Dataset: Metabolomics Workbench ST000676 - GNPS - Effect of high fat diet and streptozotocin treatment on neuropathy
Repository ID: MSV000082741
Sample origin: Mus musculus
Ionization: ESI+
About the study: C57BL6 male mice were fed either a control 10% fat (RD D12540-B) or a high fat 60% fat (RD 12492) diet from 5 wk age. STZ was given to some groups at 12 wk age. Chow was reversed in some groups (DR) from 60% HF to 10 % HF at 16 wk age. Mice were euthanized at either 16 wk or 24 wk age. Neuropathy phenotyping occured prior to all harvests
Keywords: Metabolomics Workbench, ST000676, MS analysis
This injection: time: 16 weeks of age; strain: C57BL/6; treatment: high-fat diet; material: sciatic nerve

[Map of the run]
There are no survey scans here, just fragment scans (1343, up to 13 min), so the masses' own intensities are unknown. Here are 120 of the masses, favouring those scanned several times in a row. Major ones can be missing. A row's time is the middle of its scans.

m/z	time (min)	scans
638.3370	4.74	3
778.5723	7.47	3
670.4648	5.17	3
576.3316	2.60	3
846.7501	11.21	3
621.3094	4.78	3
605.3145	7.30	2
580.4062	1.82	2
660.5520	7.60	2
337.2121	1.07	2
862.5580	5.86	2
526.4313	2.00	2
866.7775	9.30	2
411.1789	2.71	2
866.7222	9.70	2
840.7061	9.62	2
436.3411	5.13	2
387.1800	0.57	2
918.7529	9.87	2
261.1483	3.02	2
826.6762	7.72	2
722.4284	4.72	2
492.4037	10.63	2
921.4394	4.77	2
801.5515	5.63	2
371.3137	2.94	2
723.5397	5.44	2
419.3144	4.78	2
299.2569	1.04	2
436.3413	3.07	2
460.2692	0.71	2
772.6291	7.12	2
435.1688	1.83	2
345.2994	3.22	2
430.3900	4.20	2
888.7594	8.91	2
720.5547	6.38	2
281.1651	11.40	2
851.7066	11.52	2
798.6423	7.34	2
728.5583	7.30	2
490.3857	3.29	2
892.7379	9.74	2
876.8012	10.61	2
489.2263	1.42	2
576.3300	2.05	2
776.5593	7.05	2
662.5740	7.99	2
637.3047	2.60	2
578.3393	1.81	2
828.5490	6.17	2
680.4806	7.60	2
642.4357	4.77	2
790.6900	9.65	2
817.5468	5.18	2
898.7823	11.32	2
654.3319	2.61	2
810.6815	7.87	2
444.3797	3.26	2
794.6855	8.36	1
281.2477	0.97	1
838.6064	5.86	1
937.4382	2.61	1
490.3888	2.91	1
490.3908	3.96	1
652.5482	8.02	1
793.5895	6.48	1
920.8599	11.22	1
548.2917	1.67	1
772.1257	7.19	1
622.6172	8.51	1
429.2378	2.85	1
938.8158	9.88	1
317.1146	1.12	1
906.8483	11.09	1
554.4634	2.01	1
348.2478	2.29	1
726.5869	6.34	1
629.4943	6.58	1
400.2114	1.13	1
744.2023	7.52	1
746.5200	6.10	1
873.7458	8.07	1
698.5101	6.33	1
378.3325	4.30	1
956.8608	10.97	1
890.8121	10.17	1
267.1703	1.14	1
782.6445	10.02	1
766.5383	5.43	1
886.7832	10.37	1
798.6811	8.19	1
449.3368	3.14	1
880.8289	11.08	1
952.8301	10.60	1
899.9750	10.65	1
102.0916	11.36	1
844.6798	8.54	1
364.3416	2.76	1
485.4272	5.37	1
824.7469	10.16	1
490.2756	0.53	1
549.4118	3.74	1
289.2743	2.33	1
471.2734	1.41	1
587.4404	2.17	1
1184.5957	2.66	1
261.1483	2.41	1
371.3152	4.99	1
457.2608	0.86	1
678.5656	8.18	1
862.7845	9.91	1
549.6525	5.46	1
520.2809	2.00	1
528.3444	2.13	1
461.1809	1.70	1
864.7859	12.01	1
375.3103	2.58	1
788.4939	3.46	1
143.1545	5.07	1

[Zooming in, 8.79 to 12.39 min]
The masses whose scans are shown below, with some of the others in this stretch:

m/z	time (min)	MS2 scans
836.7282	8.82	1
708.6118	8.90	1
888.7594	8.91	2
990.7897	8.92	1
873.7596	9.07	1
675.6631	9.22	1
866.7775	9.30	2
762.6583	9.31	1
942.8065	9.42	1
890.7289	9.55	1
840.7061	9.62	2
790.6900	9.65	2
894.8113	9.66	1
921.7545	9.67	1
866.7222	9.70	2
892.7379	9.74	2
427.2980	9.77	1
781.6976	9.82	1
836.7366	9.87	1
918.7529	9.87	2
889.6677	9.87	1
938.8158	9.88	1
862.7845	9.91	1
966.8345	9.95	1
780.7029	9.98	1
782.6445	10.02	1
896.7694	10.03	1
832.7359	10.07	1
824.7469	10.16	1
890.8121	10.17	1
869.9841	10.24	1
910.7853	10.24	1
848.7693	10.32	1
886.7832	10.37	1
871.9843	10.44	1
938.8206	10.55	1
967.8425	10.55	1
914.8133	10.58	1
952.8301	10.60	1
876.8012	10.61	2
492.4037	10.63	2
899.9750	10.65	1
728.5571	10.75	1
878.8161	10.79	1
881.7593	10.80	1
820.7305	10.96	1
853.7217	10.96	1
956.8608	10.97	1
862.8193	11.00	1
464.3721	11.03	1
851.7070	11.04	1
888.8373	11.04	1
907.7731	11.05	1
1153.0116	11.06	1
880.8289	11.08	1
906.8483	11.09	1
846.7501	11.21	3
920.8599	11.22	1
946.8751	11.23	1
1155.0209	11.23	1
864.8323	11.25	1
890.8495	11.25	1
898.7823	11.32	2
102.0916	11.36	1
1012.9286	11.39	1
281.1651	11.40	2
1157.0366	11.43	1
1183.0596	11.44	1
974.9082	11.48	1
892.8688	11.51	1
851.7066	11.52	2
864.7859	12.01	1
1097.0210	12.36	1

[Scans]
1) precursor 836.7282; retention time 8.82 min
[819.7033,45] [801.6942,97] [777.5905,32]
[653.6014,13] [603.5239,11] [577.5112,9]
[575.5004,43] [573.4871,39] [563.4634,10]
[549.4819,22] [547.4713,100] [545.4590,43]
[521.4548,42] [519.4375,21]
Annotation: Best ion formula, uncertain: C51H98NO7+.
Annotated peaks: 519.4375 C33H59O4+ | 521.4548 C33H61O4+ | 547.4713 C35H63O4+ | 563.4634 C35H63O5+ | 575.5004 C37H67O4+ | 603.5239 C38H69NO4+• | 801.6942 C51H93O6+ loss of H2O + NH3 | 819.7033 C51H95O7+ loss of NH3

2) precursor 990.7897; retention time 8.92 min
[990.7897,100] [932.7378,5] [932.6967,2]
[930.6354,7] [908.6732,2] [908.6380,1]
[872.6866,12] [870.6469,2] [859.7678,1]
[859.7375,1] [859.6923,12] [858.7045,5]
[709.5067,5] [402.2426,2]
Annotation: Best ion formula, uncertain: C57H110NNaO8P+. This ion alone may not settle the call.
Annotated peaks: 858.7045 C51H98NNaO5P+ | 859.6923 C51H97NaO6P+ | 872.6866 C51H96NNaO6P+ | 932.7378 C54H104NNaO7P+ loss of C3H6O | 990.7897 C57H110NNaO8P+ (precursor)

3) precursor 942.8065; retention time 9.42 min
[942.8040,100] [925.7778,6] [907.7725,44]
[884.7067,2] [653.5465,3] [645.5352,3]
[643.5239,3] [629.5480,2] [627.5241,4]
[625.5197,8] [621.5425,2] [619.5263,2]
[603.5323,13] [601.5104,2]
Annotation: C59H108NO7+; most likely C59H104O7 as [M+NH4]+. No structure assigned.
Annotated peaks: 603.5323 C39H71O4+ | 619.5263 C39H71O5+ | 621.5425 C39H73O5+ | 625.5197 C41H69O4+ | 629.5480 C41H73O4+ | 653.5465 C43H73O4+ | 907.7725 C59H103O6+ loss of H2O + NH3 | 942.8040 C59H108NO7+ (precursor)

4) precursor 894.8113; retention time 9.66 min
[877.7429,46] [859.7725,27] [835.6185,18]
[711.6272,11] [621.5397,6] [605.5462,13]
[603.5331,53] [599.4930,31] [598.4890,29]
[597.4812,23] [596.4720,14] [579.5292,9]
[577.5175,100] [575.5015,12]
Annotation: Ion formula C55H108NO7+; adduct and structure open. This scan alone may not settle the call.

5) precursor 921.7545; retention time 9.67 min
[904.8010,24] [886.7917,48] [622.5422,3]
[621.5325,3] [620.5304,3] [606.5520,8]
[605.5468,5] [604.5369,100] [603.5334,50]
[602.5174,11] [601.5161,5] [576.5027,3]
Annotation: Best ion formula, uncertain: C57H102NaO7+.

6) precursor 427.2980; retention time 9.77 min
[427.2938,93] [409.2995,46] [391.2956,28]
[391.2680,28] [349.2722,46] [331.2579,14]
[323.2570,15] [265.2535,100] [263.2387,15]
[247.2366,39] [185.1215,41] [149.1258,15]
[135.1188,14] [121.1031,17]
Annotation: Neutral losses: C6H12O6 to 247.2366.

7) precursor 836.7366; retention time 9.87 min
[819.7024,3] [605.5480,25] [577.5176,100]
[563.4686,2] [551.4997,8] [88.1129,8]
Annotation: Best ion formula, uncertain: C51H98NO7+.
Annotated peaks: 551.4997 C35H67O4+ | 577.5176 C37H69O4+ | 605.5480 C39H73O4+

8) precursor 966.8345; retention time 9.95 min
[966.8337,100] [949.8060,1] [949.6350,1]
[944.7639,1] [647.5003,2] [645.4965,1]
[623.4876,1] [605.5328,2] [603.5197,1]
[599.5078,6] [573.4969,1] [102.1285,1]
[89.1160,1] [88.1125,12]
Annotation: Best ion formula, uncertain: C62H110NO6+. The selected precursor is its M+2 isotope peak.

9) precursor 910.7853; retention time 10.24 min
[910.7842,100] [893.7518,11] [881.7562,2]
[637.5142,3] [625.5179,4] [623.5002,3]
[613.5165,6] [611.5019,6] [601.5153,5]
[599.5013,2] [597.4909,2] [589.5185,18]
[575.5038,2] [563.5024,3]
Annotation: Ion formula C58H104NO6+; adduct and structure open. Class: Glycerolipids. This scan alone may not settle the call.
Annotated peaks: 563.5024 C36H67O4+ | 575.5038 C37H67O4+ | 589.5185 C38H69O4+ | 597.4909 C39H65O4+ | 599.5013 C39H67O4+ | 601.5153 C39H69O4+ | 611.5019 C40H67O4+ | 613.5165 C40H69O4+ | 623.5002 C41H67O4+ | 625.5179 C41H69O4+ | 637.5142 C42H69O4+ | 881.7562 C57H101O6+ loss of CH3N | 910.7842 C58H104NO6+ (precursor)

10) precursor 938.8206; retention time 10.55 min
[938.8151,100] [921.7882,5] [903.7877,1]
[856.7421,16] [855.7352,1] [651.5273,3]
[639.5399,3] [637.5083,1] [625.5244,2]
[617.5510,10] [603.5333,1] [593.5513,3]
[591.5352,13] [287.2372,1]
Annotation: Ion formula C60H108NO6+; adduct and structure open. Class: Glycerolipids.
Annotated peaks: 287.2372 C20H31O+ | 591.5352 C38H71O4+ | 593.5513 C38H73O4+ | 603.5333 C39H71O4+ | 617.5510 C40H73O4+ | 856.7421 C54H98NO6+ loss of C6H10 | 921.7882 C60H105O6+ loss of NH3 | 938.8151 C60H108NO6+ (precursor)

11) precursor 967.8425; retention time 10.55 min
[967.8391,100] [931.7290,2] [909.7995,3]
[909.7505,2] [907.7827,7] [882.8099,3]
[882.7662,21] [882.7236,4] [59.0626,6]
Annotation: Ion formula C61H111N2O6+; adduct and structure open. This ion alone may not settle the call.
Annotated peaks: 882.7662 C60H100NO3+ | 907.7827 C58H103N2O5+ loss of C3H8O | 909.7995 C58H105N2O5+ loss of C3H6O | 967.8391 C61H111N2O6+ (precursor)

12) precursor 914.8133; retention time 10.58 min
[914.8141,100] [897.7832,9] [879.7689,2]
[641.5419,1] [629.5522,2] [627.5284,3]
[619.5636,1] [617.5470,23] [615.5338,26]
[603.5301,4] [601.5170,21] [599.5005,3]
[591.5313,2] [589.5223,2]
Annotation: Ion formula C58H108NO6+; adduct and structure open. Class: Glycerolipids.
Annotated peaks: 589.5223 C38H69O4+ | 591.5313 C38H71O4+ | 599.5005 C39H67O4+ | 601.5170 C39H69O4+ | 603.5301 C39H71O4+ | 615.5338 C40H71O4+ | 617.5470 C40H73O4+ | 619.5636 C40H75O4+ | 629.5522 C41H73O4+ | 914.8141 C58H108NO6+ (precursor)

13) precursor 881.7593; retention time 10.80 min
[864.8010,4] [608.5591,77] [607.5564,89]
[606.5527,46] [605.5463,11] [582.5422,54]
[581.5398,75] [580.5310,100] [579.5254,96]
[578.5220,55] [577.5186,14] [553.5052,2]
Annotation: Best ion formula, uncertain: C55H102NaO6+. This ion alone may not settle the call. Some main peaks are unassigned, so the spectrum may be mixed.

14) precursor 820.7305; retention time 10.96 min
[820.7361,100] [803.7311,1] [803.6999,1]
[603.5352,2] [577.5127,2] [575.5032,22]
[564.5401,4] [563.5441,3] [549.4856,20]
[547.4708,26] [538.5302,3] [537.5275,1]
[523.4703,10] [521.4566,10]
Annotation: C51H98NO6+; most likely C51H94O6 as [M+NH4]+. No structure assigned. Class: Glycerolipids.
Annotated peaks: 521.4566 C33H61O4+ | 523.4703 C33H63O4+ | 547.4708 C35H63O4+ | 549.4856 C35H65O4+ | 575.5032 C37H67O4+ | 603.5352 C39H71O4+ | 820.7361 C51H98NO6+ (precursor)

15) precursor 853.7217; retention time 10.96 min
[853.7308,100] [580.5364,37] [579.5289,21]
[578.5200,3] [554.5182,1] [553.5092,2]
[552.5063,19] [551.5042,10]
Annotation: Best ion formula, uncertain: C53H98NaO6+. This ion alone may not settle the call.

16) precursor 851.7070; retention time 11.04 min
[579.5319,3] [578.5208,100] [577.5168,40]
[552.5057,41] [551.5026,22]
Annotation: Best ion formula, uncertain: C53H96NaO6+.

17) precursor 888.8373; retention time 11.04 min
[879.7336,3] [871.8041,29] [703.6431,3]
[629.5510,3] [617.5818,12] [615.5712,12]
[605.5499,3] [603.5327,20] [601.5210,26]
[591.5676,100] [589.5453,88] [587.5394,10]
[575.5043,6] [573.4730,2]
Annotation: Ion formula C57H110NO5+; adduct and structure open. Class: Glycerolipids.
Annotated peaks: 575.5043 C37H67O4+ | 587.5394 C39H71O3+ | 589.5453 C38H71NO3+• | 591.5676 C39H75O3+ | 603.5327 C39H71O4+ | 615.5712 C41H75O3+ | 617.5818 C41H77O3+

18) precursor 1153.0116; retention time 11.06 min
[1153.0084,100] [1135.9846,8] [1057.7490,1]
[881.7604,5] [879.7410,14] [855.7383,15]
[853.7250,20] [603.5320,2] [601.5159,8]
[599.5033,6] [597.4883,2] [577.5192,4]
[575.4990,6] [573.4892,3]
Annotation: C73H134NO8+; most likely C73H130O8 as [M+NH4]+. No structure assigned. Class: Glycerolipids.
Annotated peaks: 853.7250 C55H97O6+ | 855.7383 C55H99O6+ | 879.7410 C57H99O6+ | 881.7604 C57H101O6+ | 1135.9846 C73H131O8+ loss of NH3 | 1153.0084 C73H134NO8+ (precursor)

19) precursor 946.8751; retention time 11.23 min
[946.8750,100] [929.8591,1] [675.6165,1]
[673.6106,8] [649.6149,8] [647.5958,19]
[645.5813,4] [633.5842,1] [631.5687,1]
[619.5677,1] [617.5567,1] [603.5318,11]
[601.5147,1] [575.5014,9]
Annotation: triacylglycerol; TG 57:2; C60H112O6; [M+NH4]+.
Annotated peaks: 575.5014 C37H67O4+ | 603.5318 C39H71O4+ | 619.5677 C40H75O4+ | 631.5687 C41H75O4+ | 633.5842 C41H77O4+ | 645.5813 C42H77O4+ | 647.5958 C42H79O4+ | 649.6149 C42H81O4+ | 673.6106 C44H81O4+ | 946.8750 C60H116NO6+ (precursor)

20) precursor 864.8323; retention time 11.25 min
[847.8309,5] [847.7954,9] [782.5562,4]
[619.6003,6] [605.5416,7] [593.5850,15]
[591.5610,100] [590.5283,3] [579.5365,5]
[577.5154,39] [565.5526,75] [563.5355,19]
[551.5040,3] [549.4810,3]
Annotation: Ion formula C55H110NO5+; adduct and structure open. Class: Glycerolipids.
Annotated peaks: 563.5355 C37H71O3+ | 565.5526 C37H73O3+ | 579.5365 C37H71O4+ | 593.5850 C39H77O3+ | 619.6003 C41H79O3+

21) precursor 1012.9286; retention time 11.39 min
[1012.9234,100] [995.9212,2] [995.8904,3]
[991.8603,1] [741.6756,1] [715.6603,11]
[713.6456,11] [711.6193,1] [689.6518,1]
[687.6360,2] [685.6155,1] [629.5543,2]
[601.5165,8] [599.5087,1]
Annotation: Ion formula C65H122NO6+; adduct and structure open. Class: Glycerolipids.
Annotated peaks: 601.5165 C39H69O4+ | 685.6155 C45H81O4+ | 713.6456 C47H85O4+ | 715.6603 C47H87O4+ | 741.6756 C49H89O4+ | 995.9212 C65H121NO5+• | 1012.9234 C65H122NO6+ (precursor)

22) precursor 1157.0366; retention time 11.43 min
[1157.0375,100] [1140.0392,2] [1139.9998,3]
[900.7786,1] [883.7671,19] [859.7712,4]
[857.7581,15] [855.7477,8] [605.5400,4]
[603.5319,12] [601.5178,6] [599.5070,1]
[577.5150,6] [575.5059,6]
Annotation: Ion formula C73H138NO8+; adduct and structure open. Class: Glycerolipids.
Annotated peaks: 855.7477 C55H99O6+ | 857.7581 C55H101O6+ | 859.7712 C55H103O6+ | 883.7671 C56H101NO6+• | 1140.0392 C73H137NO7+• | 1157.0375 C73H138NO8+ (precursor)

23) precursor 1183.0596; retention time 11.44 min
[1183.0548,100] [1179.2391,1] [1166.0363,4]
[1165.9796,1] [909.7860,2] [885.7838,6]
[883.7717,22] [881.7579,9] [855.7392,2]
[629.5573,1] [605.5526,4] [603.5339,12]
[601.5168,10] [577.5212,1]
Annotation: C75H140NO8+; most likely C75H136O8 as [M+NH4]+. No structure assigned. Class: Glycerolipids.
Annotated peaks: 855.7392 C55H99O6+ | 881.7579 C57H101O6+ | 883.7717 C57H103O6+ | 885.7838 C57H105O6+ | 909.7860 C59H105O6+ | 1166.0363 C75H137O8+ loss of NH3 | 1183.0548 C75H140NO8+ (precursor)

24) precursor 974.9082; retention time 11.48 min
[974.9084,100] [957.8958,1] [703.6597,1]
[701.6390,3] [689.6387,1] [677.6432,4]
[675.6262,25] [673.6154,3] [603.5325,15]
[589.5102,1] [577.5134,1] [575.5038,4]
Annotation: [M+NH4]+ of TG 59:2, C62H116O6 (rule-based lipid annotation). Only the total of carbons and double bonds is known.
Annotated peaks: 575.5038 C37H67O4+ | 603.5325 C39H71O4+ | 673.6154 C44H81O4+ | 675.6262 C44H83O4+ | 677.6432 C44H85O4+ | 701.6390 C46H85O4+ | 703.6597 C46H87O4+ | 974.9084 C62H120NO6+ (precursor)

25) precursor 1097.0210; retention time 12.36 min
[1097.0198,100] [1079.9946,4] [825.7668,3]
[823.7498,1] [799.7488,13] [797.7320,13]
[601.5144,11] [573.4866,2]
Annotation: C71H134NO6+; most likely C71H130O6 as [M+NH4]+. No structure assigned. Class: Glycerolipids.
Annotated peaks: 797.7320 C53H97O4+ | 799.7488 C53H99O4+ | 825.7668 C55H101O4+ | 1079.9946 C71H131O6+ loss of NH3 | 1097.0198 C71H134NO6+ (precursor)

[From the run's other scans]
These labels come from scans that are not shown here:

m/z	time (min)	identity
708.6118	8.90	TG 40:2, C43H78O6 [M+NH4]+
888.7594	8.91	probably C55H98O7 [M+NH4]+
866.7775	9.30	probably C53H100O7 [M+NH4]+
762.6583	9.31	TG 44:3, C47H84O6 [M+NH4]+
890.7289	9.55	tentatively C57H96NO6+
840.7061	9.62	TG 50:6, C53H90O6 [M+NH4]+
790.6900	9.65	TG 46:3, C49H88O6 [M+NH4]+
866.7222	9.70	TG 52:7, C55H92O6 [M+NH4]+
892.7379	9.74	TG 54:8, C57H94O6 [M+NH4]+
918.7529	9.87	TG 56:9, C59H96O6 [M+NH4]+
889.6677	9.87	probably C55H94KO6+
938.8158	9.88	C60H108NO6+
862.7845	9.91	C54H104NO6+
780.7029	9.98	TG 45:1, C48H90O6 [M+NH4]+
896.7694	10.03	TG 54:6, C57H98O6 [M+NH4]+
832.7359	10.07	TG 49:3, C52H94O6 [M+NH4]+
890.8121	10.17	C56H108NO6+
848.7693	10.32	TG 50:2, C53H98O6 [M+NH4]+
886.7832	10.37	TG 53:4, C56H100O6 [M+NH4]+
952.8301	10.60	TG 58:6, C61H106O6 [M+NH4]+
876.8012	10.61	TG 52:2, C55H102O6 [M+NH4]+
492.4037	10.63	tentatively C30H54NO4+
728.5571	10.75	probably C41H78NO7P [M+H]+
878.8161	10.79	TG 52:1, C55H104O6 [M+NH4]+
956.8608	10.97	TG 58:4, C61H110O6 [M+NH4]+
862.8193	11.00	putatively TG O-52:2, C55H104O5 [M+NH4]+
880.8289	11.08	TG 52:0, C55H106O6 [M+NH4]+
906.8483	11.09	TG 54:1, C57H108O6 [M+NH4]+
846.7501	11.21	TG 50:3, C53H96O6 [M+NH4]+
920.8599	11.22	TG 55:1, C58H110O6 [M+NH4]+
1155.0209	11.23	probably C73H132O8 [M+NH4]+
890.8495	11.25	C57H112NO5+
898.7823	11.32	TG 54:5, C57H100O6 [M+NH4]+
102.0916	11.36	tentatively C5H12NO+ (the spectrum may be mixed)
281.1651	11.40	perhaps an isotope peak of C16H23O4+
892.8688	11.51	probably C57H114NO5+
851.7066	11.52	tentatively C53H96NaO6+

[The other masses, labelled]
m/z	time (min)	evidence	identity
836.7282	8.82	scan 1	tentatively C51H98NO7+
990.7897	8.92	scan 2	tentatively C57H110NNaO8P+
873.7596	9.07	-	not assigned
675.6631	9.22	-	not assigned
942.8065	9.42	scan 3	probably C59H104O7 [M+NH4]+
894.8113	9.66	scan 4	probably C55H108NO7+
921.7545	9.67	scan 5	tentatively C57H102NaO7+
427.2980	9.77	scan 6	not assigned
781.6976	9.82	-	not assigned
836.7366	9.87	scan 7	tentatively C51H98NO7+
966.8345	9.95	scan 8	perhaps an isotope peak of C62H110NO6+
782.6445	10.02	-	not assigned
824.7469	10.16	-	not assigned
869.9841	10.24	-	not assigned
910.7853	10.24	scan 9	probably C58H104NO6+
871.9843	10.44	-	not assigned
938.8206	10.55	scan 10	C60H108NO6+
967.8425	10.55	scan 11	probably C61H111N2O6+
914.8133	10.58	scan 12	C58H108NO6+
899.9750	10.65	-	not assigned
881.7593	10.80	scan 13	tentatively C55H102NaO6+ (the spectrum may be mixed)
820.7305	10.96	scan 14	probably C51H94O6 [M+NH4]+
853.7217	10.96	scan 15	tentatively C53H98NaO6+
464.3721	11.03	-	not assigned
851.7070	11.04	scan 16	tentatively C53H96NaO6+
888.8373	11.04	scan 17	C57H110NO5+
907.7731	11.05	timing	probably [M+2Na-H]+ of the molecule that gives 880.8289 (TG 52:0)
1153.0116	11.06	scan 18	probably C73H130O8 [M+NH4]+
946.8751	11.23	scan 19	TG 57:2, C60H112O6 [M+NH4]+
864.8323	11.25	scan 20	C55H110NO5+
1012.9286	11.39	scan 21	C65H122NO6+
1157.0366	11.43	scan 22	C73H138NO8+
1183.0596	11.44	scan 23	probably C75H136O8 [M+NH4]+
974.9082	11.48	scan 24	TG 59:2, C62H116O6 [M+NH4]+
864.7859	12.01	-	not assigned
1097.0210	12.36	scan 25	probably C71H130O6 [M+NH4]+

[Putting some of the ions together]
- At 11.08 min, 2 masses probably come from one molecule, TG 52:0 (C55H106O6): 880.8289 [M+NH4]+ and 907.7731 [M+2Na-H]+.